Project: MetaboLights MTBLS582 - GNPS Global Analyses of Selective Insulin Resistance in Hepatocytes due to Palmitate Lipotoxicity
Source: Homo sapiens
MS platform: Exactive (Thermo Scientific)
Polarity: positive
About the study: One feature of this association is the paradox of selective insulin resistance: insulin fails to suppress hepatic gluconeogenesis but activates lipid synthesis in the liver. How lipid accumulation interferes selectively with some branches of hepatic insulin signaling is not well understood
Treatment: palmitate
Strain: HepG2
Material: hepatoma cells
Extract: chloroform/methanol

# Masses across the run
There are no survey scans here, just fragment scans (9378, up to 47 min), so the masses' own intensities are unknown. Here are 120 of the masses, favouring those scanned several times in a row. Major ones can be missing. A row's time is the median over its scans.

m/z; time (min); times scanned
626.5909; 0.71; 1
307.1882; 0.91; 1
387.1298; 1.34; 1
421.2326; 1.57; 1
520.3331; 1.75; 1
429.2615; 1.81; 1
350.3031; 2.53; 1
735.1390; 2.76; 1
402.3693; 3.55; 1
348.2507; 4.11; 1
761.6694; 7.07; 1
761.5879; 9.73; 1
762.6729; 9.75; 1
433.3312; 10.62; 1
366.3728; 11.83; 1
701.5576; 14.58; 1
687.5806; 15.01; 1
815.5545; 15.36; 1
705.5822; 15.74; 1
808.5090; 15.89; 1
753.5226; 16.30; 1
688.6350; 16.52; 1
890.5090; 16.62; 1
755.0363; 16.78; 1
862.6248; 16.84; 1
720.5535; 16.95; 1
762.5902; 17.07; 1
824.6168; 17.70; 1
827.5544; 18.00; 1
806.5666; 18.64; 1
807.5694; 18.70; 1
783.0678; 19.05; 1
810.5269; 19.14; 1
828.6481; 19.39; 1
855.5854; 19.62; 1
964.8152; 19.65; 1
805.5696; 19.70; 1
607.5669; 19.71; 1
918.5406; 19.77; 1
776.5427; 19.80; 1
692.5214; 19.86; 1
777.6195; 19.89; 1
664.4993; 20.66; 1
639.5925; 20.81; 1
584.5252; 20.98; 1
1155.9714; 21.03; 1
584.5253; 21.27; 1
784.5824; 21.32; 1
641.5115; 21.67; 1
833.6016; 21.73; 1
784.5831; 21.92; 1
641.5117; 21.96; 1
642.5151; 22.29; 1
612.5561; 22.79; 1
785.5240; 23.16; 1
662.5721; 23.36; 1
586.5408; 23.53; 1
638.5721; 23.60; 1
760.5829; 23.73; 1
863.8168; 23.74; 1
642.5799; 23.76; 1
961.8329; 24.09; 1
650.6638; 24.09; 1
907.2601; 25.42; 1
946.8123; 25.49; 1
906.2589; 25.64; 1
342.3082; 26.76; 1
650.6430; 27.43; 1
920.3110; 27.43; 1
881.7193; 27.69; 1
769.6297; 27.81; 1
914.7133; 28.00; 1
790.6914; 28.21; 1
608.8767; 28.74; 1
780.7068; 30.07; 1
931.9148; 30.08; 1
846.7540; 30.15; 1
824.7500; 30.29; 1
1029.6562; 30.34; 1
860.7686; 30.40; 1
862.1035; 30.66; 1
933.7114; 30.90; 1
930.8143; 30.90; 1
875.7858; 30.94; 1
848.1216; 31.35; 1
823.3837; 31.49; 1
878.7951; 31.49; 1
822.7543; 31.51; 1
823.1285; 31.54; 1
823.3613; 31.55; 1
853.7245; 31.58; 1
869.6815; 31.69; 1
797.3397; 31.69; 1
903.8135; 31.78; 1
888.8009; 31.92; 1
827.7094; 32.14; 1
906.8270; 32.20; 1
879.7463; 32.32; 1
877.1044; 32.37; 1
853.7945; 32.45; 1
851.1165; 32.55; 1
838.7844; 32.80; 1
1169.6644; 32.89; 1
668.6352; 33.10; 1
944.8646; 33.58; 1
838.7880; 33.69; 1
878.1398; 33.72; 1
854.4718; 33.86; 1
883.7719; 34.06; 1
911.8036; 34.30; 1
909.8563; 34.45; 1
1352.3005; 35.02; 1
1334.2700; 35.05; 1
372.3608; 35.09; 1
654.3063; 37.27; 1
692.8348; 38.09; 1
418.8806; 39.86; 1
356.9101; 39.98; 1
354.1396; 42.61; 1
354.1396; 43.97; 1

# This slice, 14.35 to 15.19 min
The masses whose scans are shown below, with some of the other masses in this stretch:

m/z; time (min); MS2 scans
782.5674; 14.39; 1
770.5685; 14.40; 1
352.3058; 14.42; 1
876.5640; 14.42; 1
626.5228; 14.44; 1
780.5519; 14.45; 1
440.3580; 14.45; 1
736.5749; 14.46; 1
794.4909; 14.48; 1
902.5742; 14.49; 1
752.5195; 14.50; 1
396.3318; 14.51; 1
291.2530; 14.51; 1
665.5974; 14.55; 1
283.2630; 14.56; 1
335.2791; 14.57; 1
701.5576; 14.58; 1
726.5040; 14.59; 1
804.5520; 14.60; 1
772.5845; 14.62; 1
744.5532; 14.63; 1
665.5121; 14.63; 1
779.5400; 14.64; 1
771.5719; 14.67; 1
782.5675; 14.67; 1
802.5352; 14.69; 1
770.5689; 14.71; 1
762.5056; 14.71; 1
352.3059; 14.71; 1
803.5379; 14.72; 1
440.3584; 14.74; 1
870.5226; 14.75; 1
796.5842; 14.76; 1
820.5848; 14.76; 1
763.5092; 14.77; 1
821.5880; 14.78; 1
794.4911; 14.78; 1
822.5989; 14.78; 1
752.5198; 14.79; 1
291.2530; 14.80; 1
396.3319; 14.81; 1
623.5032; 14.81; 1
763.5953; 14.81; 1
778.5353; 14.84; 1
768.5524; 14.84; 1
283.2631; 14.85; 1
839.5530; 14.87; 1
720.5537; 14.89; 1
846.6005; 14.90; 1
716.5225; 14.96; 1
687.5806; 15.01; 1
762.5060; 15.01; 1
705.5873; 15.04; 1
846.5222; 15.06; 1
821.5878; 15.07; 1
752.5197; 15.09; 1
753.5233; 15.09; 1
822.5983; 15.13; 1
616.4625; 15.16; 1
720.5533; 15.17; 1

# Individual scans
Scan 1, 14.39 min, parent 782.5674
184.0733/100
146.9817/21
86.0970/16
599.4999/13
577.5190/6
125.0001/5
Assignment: Composition C42H82NNaO8P+; not identified further. Confidence 0.95.
Peaks: 86.0970 = C5H12N+; 146.9817 = C2H5NaO4P+; 577.5190 = C35H70NaO4+

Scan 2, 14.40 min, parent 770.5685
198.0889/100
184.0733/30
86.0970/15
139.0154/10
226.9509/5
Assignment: Best ion formula, uncertain: C43H81NO8P+.
Peaks: 86.0970 = C5H12N+; 139.0154 = C3H8O4P+; 184.0733 = C5H15NO4P+; 198.0889 = C6H17NO4P+

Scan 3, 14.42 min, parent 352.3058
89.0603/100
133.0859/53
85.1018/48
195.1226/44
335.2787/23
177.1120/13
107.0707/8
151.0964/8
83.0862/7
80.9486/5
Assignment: Ion C18H42NO5+, likely [M+NH4]+ of C18H38O5; structure open. Confidence 0.99. Class: Organooxygen compounds.
Structure candidates for C18H38O5 [M+NH4]+, most likely first: 20% 2-[2-[2-(2-decoxyethoxy)ethoxy]ethoxy]ethanol, CCCCCCCCCCOCCOCCOCCOCCO; 5% 2-[2-[2-[2-(8-methylnonoxy)ethoxy]ethoxy]ethoxy]ethanol, CC(C)CCCCCCCOCCOCCOCCOCCO; 75% none of these
Peaks: 83.0862 = C6H11+; 85.1018 = C6H13+; 107.0707 = C4H11O3+; 151.0964 = C6H15O4+; 195.1226 = C8H19O5+

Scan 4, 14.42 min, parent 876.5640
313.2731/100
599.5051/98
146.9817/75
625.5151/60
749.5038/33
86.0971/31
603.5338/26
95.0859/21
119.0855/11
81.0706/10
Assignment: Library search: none. No formula scored well. Fragments with one fitting formula: 119.0855 C9H11+, 95.0859 C7H11+, 86.0971 C5H12N+, 81.0706 C6H9+. Often a marker: 86.0971 (leucine or isoleucine immonium); isomers are possible.

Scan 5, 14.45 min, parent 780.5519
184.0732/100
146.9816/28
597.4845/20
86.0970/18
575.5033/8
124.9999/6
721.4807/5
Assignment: Composition C42H80NNaO8P+; not identified further. Confidence 0.99.
Peaks: 86.0970 = C5H12N+; 146.9816 = C2H5NaO4P+; 575.5033 = C35H68NaO4+; 721.4807 = C39H71NaO8P+

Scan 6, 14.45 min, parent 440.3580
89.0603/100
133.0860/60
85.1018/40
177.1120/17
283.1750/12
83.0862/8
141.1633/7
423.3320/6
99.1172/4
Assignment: Ion C22H50NO7+, likely [M+NH4]+ of C22H46O7; structure open. Confidence 0.99. Class: Organooxygen compounds.
Structure candidates for C22H46O7 [M+NH4]+, most likely first: 45% CCCCCCCCCCOCCOCCOCCOCCOCCOCCO; 6% CC(C)CCCCCCCOCCOCCOCCOCCOCCOCCO; 49% none of these
Peaks: 83.0862 = C6H11+; 85.1018 = C6H13+; 89.0603 = C4H9O2+; 99.1172 = C7H15+; 133.0860 = C6H13O3+; 177.1120 = C8H17O4+; 423.3320 = C22H47O7+

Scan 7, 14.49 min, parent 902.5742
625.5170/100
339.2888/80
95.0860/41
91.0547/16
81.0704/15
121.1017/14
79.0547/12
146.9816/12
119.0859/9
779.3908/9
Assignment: Ion C47H85NO13P+, likely [M+NH4]+ of C47H81O13P; structure open. Confidence 0.90.
Peaks: 79.0547 = C6H7+; 81.0704 = C6H9+; 91.0547 = C7H7+; 95.0860 = C7H11+; 119.0859 = C9H11+; 121.1017 = C9H13+; 625.5170 = C34H74O7P+

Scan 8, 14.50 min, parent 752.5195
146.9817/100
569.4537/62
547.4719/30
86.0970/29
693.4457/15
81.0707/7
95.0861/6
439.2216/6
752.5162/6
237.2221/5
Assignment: Composition C40H76NNaO8P+; not identified further. Confidence 0.93.
Peaks: 81.0707 = C6H9+; 86.0970 = C5H12N+; 95.0861 = C7H11+; 146.9817 = C2H5NaO4P+; 237.2221 = C16H29O+; 547.4719 = C33H64NaO4+; 752.5162 = precursor

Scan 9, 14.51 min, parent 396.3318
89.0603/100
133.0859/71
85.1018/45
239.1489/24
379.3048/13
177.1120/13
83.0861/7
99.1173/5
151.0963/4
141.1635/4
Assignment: Ion C20H46NO6+, likely [M+NH4]+ of C20H42O6; structure open. Confidence 0.97. Class: Organooxygen compounds.
Structure candidates for C20H42O6 [M+NH4]+, most likely first: 52% 2-[2-[2-[2-(2-decoxyethoxy)ethoxy]ethoxy]ethoxy]ethanol, CCCCCCCCCCOCCOCCOCCOCCOCCO; 6% CCCCC(C)CCCCOCCOCCOCCOCCOCCO; 5% CCCCCCC(C)CCOCCOCCOCCOCCOCCO; 4% CC(C)CCCCCCCOCCOCCOCCOCCOCCO; 4% CCCCCC(C)CCCOCCOCCOCCOCCOCCO; 29% none of these
Peaks: 83.0861 = C6H11+; 85.1018 = C6H13+; 89.0603 = C4H9O2+; 99.1173 = C7H15+; 133.0859 = C6H13O3+; 141.1635 = C10H21+; 151.0963 = C6H15O4+; 177.1120 = C8H17O4+

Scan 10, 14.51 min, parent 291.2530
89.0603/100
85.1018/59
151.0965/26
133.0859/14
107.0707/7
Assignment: Ion C16H35O4+, likely [M+H]+ of C16H34O4; structure open. Confidence 1.00. Class: Organooxygen compounds.
Peaks: 85.1018 = C6H13+; 107.0707 = C4H11O3+; 151.0965 = C6H15O4+

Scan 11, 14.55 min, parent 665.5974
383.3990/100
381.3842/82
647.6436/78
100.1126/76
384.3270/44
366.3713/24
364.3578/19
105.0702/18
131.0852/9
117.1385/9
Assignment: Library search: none. No formula scored well. Fragments with one fitting formula: 105.0702 C8H9+, 100.1126 C6H14N+.

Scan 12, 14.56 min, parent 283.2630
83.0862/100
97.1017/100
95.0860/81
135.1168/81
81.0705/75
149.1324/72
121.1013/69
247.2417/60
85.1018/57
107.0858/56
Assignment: Composition C18H35O2+; not identified further. Confidence 1.00.
Peaks: 81.0705 = C6H9+; 83.0862 = C6H11+; 85.1018 = C6H13+; 95.0860 = C7H11+; 97.1017 = C7H13+; 107.0858 = C8H11+; 121.1013 = C9H13+; 135.1168 = C10H15+; 149.1324 = C11H17+

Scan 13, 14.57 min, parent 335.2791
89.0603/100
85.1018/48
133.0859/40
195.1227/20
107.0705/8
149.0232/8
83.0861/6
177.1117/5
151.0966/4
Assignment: Ion C18H39O5+, likely [M+H]+ of C18H38O5; structure open. Confidence 0.98.
Peaks: 83.0861 = C6H11+; 85.1018 = C6H13+; 107.0705 = C4H11O3+; 151.0966 = C6H15O4+; 195.1227 = C8H19O5+

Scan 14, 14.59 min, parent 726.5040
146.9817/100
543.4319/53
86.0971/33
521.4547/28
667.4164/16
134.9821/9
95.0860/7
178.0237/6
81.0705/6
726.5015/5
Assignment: Lipid PC 30:1 (C38H74NO8P, [M+Na]+); chains and positions are not fixed. Confidence 0.96.
Peaks: 81.0705 = C6H9+; 86.0971 = C5H12N+; 95.0860 = C7H11+; 134.9821 = CH5NaO4P+; 146.9817 = C2H5NaO4P+; 521.4547 = C31H62NaO4+; 726.5015 = precursor

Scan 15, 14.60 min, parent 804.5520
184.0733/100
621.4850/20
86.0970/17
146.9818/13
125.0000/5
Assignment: Lipid PC 38:7 (C46H78NO8P, [M+H]+); chains and positions are not fixed. Confidence 0.93.
Peaks: 86.0970 = C5H12N+; 125.0000 = C2H6O4P+; 184.0733 = C5H15NO4P+

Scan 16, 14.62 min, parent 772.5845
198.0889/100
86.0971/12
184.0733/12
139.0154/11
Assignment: Composition C43H83NO8P+; not identified further. Confidence 0.99.
Structure candidates for C43H83NO8P [M]+, most likely first: 16% CCCCCC=CCC=CCCCCCCCC(=O)OC(COC(=O)CCCCCCCCCCCCCCC)COP(=O)(OC)OCC[N+](C)(C)C (in silico); 84% none of these
Peaks: 86.0971 = C5H12N+; 139.0154 = C3H8O4P+; 184.0733 = C5H15NO4P+; 198.0889 = C6H17NO4P+

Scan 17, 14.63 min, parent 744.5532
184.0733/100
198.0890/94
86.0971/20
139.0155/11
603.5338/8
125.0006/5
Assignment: Composition C41H79NO8P+; not identified further. Confidence 0.97.
Peaks: 86.0971 = C5H12N+; 125.0006 = C2H6O4P+; 139.0155 = C3H8O4P+; 184.0733 = C5H15NO4P+; 198.0890 = C6H17NO4P+

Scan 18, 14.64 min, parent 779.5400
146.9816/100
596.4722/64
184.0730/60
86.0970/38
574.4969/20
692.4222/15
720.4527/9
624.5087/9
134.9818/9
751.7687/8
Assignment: Tentatively the lipid PC 34:3 (C42H78NO8P, [M+Na]+). The selected precursor is its M+1 isotope peak. Confidence 0.54.

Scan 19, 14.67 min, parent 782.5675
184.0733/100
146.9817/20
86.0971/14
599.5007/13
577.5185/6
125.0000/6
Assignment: Composition C42H82NNaO8P+; not identified further. Confidence 0.95. Class: Glycerophospholipids.
Peaks: 86.0971 = C5H12N+; 146.9817 = C2H5NaO4P+; 577.5185 = C35H70NaO4+

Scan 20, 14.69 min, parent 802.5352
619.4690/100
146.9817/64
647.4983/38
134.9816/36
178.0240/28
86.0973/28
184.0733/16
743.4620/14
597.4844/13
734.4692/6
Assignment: Lipid PC 36:5 (C44H78NO8P, [M+Na]+); chains and positions are not fixed. Another ion of the same compound would help confirm this. Confidence 0.91.
Peaks: 86.0973 = C5H12N+; 134.9816 = CH5NaO4P+; 146.9817 = C2H5NaO4P+; 178.0240 = C3H10NNaO4P+; 619.4690 = C32H69NaO7P+

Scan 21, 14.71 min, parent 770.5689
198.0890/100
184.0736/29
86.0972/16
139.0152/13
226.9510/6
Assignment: Best ion formula, uncertain: C43H81NO8P+.
Peaks: 86.0972 = C5H12N+; 139.0152 = C3H8O4P+; 184.0736 = C5H15NO4P+; 198.0890 = C6H17NO4P+

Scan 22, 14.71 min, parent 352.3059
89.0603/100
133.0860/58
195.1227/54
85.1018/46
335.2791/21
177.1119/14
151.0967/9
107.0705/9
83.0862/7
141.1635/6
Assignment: Ion C18H42NO5+, likely [M+NH4]+ of C18H38O5; structure open. Confidence 0.99.
Structure candidates for C18H38O5 [M+NH4]+, most likely first: 20% 2-[2-[2-(2-decoxyethoxy)ethoxy]ethoxy]ethanol, CCCCCCCCCCOCCOCCOCCOCCO; 5% 2-[2-[2-[2-(8-methylnonoxy)ethoxy]ethoxy]ethoxy]ethanol, CC(C)CCCCCCCOCCOCCOCCOCCO; 75% none of these
Peaks: 83.0862 = C6H11+; 85.1018 = C6H13+; 107.0705 = C4H11O3+; 141.1635 = C10H21+; 151.0967 = C6H15O4+; 195.1227 = C8H19O5+

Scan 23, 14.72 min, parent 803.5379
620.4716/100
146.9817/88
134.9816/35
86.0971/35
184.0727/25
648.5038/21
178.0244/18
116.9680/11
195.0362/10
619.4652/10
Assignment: Tentatively the lipid PC 36:5 (C44H78NO8P, [M+Na]+). The selected precursor is its M+1 isotope peak. Confidence 0.52.

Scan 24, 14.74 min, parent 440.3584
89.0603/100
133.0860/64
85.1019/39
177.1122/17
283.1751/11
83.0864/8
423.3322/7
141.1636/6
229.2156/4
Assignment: Ion C22H50NO7+, likely [M+NH4]+ of C22H46O7; structure open. Confidence 0.99. Class: Organooxygen compounds.
Structure candidates for C22H46O7 [M+NH4]+, most likely first: 45% CCCCCCCCCCOCCOCCOCCOCCOCCOCCO; 6% CC(C)CCCCCCCOCCOCCOCCOCCOCCOCCO; 49% none of these
Peaks: 83.0864 = C6H11+; 85.1019 = C6H13+; 89.0603 = C4H9O2+; 133.0860 = C6H13O3+; 141.1636 = C10H21+; 177.1122 = C8H17O4+; 423.3322 = C22H47O7+

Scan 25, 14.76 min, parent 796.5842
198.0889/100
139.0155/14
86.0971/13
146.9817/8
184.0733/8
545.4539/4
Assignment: Best ion formula, uncertain: C45H83NO8P+.
Peaks: 86.0971 = C5H12N+; 139.0155 = C3H8O4P+; 184.0733 = C5H15NO4P+; 198.0889 = C6H17NO4P+

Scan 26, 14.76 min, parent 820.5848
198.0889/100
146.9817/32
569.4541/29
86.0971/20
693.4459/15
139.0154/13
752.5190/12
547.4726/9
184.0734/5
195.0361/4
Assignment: Best ion formula, uncertain: C47H83NO8P+.
Peaks: 86.0971 = C5H12N+; 139.0154 = C3H8O4P+; 184.0734 = C5H15NO4P+; 198.0889 = C6H17NO4P+; 547.4726 = C35H63O4+; 752.5190 = C46H73O6P+•

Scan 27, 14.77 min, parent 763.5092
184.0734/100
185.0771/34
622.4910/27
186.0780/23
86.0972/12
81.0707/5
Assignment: Best ion formula, uncertain: C41H74NNaO8P+. The selected precursor is its M+1 isotope peak. Confidence 0.65.

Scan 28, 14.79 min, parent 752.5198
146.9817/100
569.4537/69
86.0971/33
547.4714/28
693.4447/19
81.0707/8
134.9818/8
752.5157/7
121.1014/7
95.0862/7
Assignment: Composition C40H76NNaO8P+; not identified further. Confidence 0.93.
Peaks: 81.0707 = C6H9+; 86.0971 = C5H12N+; 95.0862 = C7H11+; 121.1014 = C9H13+; 134.9818 = CH5NaO4P+; 146.9817 = C2H5NaO4P+; 547.4714 = C33H64NaO4+; 752.5157 = precursor

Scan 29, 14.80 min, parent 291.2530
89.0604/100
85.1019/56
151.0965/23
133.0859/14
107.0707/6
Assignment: Ion C16H35O4+, likely [M+H]+ of C16H34O4; structure open. Confidence 1.00. Class: Organooxygen compounds.
Peaks: 85.1019 = C6H13+; 107.0707 = C4H11O3+; 151.0965 = C6H15O4+

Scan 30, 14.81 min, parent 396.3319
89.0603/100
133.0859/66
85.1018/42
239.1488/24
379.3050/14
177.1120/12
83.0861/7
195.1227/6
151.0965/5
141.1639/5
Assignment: Ion C20H46NO6+, likely [M+NH4]+ of C20H42O6; structure open. Confidence 0.97.
Structure candidates for C20H42O6 [M+NH4]+, most likely first: 52% 2-[2-[2-[2-(2-decoxyethoxy)ethoxy]ethoxy]ethoxy]ethanol, CCCCCCCCCCOCCOCCOCCOCCOCCO; 6% CCCCC(C)CCCCOCCOCCOCCOCCOCCO; 5% CCCCCCC(C)CCOCCOCCOCCOCCOCCO; 4% CC(C)CCCCCCCOCCOCCOCCOCCOCCO; 4% CCCCCC(C)CCCOCCOCCOCCOCCOCCO; 29% none of these
Peaks: 83.0861 = C6H11+; 85.1018 = C6H13+; 89.0603 = C4H9O2+; 133.0859 = C6H13O3+; 141.1639 = C10H21+; 151.0965 = C6H15O4+; 177.1120 = C8H17O4+; 195.1227 = C8H19O5+

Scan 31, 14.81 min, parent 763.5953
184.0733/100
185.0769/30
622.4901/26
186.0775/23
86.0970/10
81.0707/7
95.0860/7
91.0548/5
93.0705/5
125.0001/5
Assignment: Best ion formula, uncertain: C41H84N2O8P+. Confidence 0.68.
Peaks: 81.0707 = C6H9+; 86.0970 = C5H12N+; 91.0548 = C7H7+; 93.0705 = C7H9+; 95.0860 = C7H11+; 125.0001 = C2H6O4P+; 184.0733 = C5H15NO4P+

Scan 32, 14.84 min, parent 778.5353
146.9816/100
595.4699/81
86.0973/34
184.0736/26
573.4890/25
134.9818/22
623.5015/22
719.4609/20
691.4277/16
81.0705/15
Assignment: Ion C42H78NNaO8P+, likely [M+Na]+ of C42H78NO8P; structure open. Confidence 0.93.
Peaks: 81.0705 = C6H9+; 86.0973 = C5H12N+; 134.9818 = CH5NaO4P+; 146.9816 = C2H5NaO4P+; 595.4699 = C37H64NaO4+

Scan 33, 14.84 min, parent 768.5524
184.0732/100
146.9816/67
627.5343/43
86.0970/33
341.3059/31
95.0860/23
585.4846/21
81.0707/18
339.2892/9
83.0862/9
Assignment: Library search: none. No formula scored well. Losses from the precursor: C2H8NO4P to 627.5343. Fragments with one fitting formula: 95.0860 C7H11+, 86.0970 C5H12N+, 83.0862 C6H11+, 81.0707 C6H9+.

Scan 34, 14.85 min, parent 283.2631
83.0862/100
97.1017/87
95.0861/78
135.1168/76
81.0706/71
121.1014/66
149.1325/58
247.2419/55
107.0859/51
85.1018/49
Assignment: Composition C18H35O2+; not identified further. Confidence 1.00.
Peaks: 81.0706 = C6H9+; 83.0862 = C6H11+; 85.1018 = C6H13+; 95.0861 = C7H11+; 97.1017 = C7H13+; 107.0859 = C8H11+; 121.1014 = C9H13+; 135.1168 = C10H15+; 149.1325 = C11H17+

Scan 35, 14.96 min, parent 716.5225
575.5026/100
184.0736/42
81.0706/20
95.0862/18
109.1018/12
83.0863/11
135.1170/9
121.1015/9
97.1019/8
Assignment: Composition C39H75NO8P+; not identified further. Confidence 1.00.
Peaks: 81.0706 = C6H9+; 83.0863 = C6H11+; 95.0862 = C7H11+; 97.1019 = C7H13+; 109.1018 = C8H13+; 121.1015 = C9H13+; 135.1170 = C10H15+; 184.0736 = C5H15NO4P+

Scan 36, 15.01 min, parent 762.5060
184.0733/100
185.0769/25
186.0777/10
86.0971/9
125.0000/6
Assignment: Best ion formula, uncertain: C41H74NNaO8P+. Confidence 0.78.
Peaks: 86.0971 = C5H12N+

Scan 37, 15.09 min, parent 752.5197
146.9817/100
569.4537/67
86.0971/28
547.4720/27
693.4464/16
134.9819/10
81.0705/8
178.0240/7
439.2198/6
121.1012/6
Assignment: Ion C40H76NNaO8P+, likely [M+Na]+ of C40H76NO8P; structure open. Confidence 0.77. Class: Glycerophospholipids.
Peaks: 81.0705 = C6H9+; 86.0971 = C5H12N+; 121.1012 = C9H13+; 134.9819 = CH5NaO4P+; 146.9817 = C2H5NaO4P+; 178.0240 = C3H10NNaO4P+; 547.4720 = C33H64NaO4+

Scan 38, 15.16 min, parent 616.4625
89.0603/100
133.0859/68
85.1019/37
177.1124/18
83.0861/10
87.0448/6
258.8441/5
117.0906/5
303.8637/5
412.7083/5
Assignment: [M+NH4]+ of C30H62O11; a weak lead is CCCCCCCCCCOCCOCCOCCOCCOCCOCCOCCOCCOCCOCCO or something close to it. Confidence 0.52.
Structure candidates for C30H62O11 [M+NH4]+, most likely first: 37% CCCCCCCCCCOCCOCCOCCOCCOCCOCCOCCOCCOCCOCCO; 63% none of these
Peaks: 83.0861 = C6H11+; 85.1019 = C6H13+; 87.0448 = C4H7O2+; 89.0603 = C4H9O2+; 117.0906 = C6H13O2+; 133.0859 = C6H13O3+; 177.1124 = C8H17O4+

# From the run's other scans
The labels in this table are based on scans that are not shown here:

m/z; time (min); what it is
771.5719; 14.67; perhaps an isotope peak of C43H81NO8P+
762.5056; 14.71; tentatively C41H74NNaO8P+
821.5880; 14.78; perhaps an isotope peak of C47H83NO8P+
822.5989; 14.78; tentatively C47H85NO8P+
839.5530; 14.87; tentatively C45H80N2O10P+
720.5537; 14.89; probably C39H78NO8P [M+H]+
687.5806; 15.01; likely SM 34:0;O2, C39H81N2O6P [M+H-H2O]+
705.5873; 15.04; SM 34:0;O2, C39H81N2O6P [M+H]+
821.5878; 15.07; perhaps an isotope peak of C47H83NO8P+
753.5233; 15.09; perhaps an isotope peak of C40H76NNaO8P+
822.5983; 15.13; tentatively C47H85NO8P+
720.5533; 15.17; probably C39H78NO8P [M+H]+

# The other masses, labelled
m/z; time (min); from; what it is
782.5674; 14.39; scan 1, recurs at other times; C42H82NNaO8P+ (perhaps background, or a peak's tail)
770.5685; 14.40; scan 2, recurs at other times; tentatively C43H81NO8P+ (perhaps background, or a peak's tail)
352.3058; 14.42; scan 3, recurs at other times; probably C18H38O5 [M+NH4]+ (perhaps background, or a peak's tail)
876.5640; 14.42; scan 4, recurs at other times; unassigned (perhaps background, or a peak's tail)
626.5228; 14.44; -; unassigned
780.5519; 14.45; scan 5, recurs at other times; C42H80NNaO8P+ (perhaps background, or a peak's tail)
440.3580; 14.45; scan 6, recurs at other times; probably C22H46O7 [M+NH4]+ (perhaps background, or a peak's tail)
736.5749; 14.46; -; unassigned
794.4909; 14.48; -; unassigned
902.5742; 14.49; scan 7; probably C47H81O13P [M+NH4]+
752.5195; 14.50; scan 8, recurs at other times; C40H76NNaO8P+ (perhaps background, or a peak's tail)
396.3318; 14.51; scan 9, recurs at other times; probably C20H42O6 [M+NH4]+ (perhaps background, or a peak's tail)
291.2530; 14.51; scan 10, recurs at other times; probably C16H34O4 [M+H]+ (perhaps background, or a peak's tail)
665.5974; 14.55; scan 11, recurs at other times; unassigned (perhaps background, or a peak's tail)
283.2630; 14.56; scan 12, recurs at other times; C18H35O2+ (perhaps background, or a peak's tail)
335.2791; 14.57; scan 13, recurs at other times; probably C18H38O5 [M+H]+ (perhaps background, or a peak's tail)
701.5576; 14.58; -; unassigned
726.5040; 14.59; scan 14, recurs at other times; PC 30:1, C38H74NO8P [M+Na]+ (perhaps background, or a peak's tail)
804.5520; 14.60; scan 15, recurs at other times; PC 38:7, C46H78NO8P [M+H]+ (perhaps background, or a peak's tail)
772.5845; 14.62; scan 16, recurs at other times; C43H83NO8P+ (perhaps background, or a peak's tail)
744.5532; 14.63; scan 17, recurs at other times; C41H79NO8P+ (perhaps background, or a peak's tail)
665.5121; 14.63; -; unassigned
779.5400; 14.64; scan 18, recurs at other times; perhaps an isotope peak of C42H78NNaO8P+ (perhaps background, or a peak's tail)
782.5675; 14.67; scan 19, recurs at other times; C42H82NNaO8P+ (perhaps background, or a peak's tail)
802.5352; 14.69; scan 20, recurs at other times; likely PC 36:5, C44H78NO8P [M+Na]+ (perhaps background, or a peak's tail)
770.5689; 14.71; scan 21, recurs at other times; tentatively C43H81NO8P+ (perhaps background, or a peak's tail)
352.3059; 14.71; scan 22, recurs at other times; probably C18H38O5 [M+NH4]+ (perhaps background, or a peak's tail)
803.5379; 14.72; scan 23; perhaps an isotope peak of C44H78NNaO8P+
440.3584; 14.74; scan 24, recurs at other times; probably C22H46O7 [M+NH4]+ (perhaps background, or a peak's tail)
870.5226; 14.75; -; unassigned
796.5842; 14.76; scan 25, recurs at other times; tentatively C45H83NO8P+ (perhaps background, or a peak's tail)
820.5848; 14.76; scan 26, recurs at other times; tentatively C47H83NO8P+ (perhaps background, or a peak's tail)
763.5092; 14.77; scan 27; perhaps an isotope peak of C41H74NNaO8P+
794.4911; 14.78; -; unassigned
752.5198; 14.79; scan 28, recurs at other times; C40H76NNaO8P+ (perhaps background, or a peak's tail)
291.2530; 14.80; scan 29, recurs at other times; probably C16H34O4 [M+H]+ (perhaps background, or a peak's tail)
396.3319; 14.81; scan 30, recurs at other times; probably C20H42O6 [M+NH4]+ (perhaps background, or a peak's tail)
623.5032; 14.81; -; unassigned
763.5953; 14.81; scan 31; tentatively C41H84N2O8P+
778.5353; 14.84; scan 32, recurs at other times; probably C42H78NO8P [M+Na]+ (perhaps background, or a peak's tail)
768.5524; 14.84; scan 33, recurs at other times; unassigned (perhaps background, or a peak's tail)
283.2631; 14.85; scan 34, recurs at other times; C18H35O2+ (perhaps background, or a peak's tail)
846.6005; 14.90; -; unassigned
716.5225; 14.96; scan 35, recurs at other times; C39H75NO8P+ (perhaps background, or a peak's tail)
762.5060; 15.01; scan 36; tentatively C41H74NNaO8P+
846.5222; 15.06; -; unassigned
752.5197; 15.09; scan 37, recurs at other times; probably C40H76NO8P [M+Na]+ (perhaps background, or a peak's tail)
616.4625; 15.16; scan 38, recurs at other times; tentatively CCCCCCCCCCOCCOCCOCCOCCOCCOCCOCCOCCOCCOCCO or an isomer, C30H62O11 [M+NH4]+, usually a lab contaminant (perhaps background, or a peak's tail)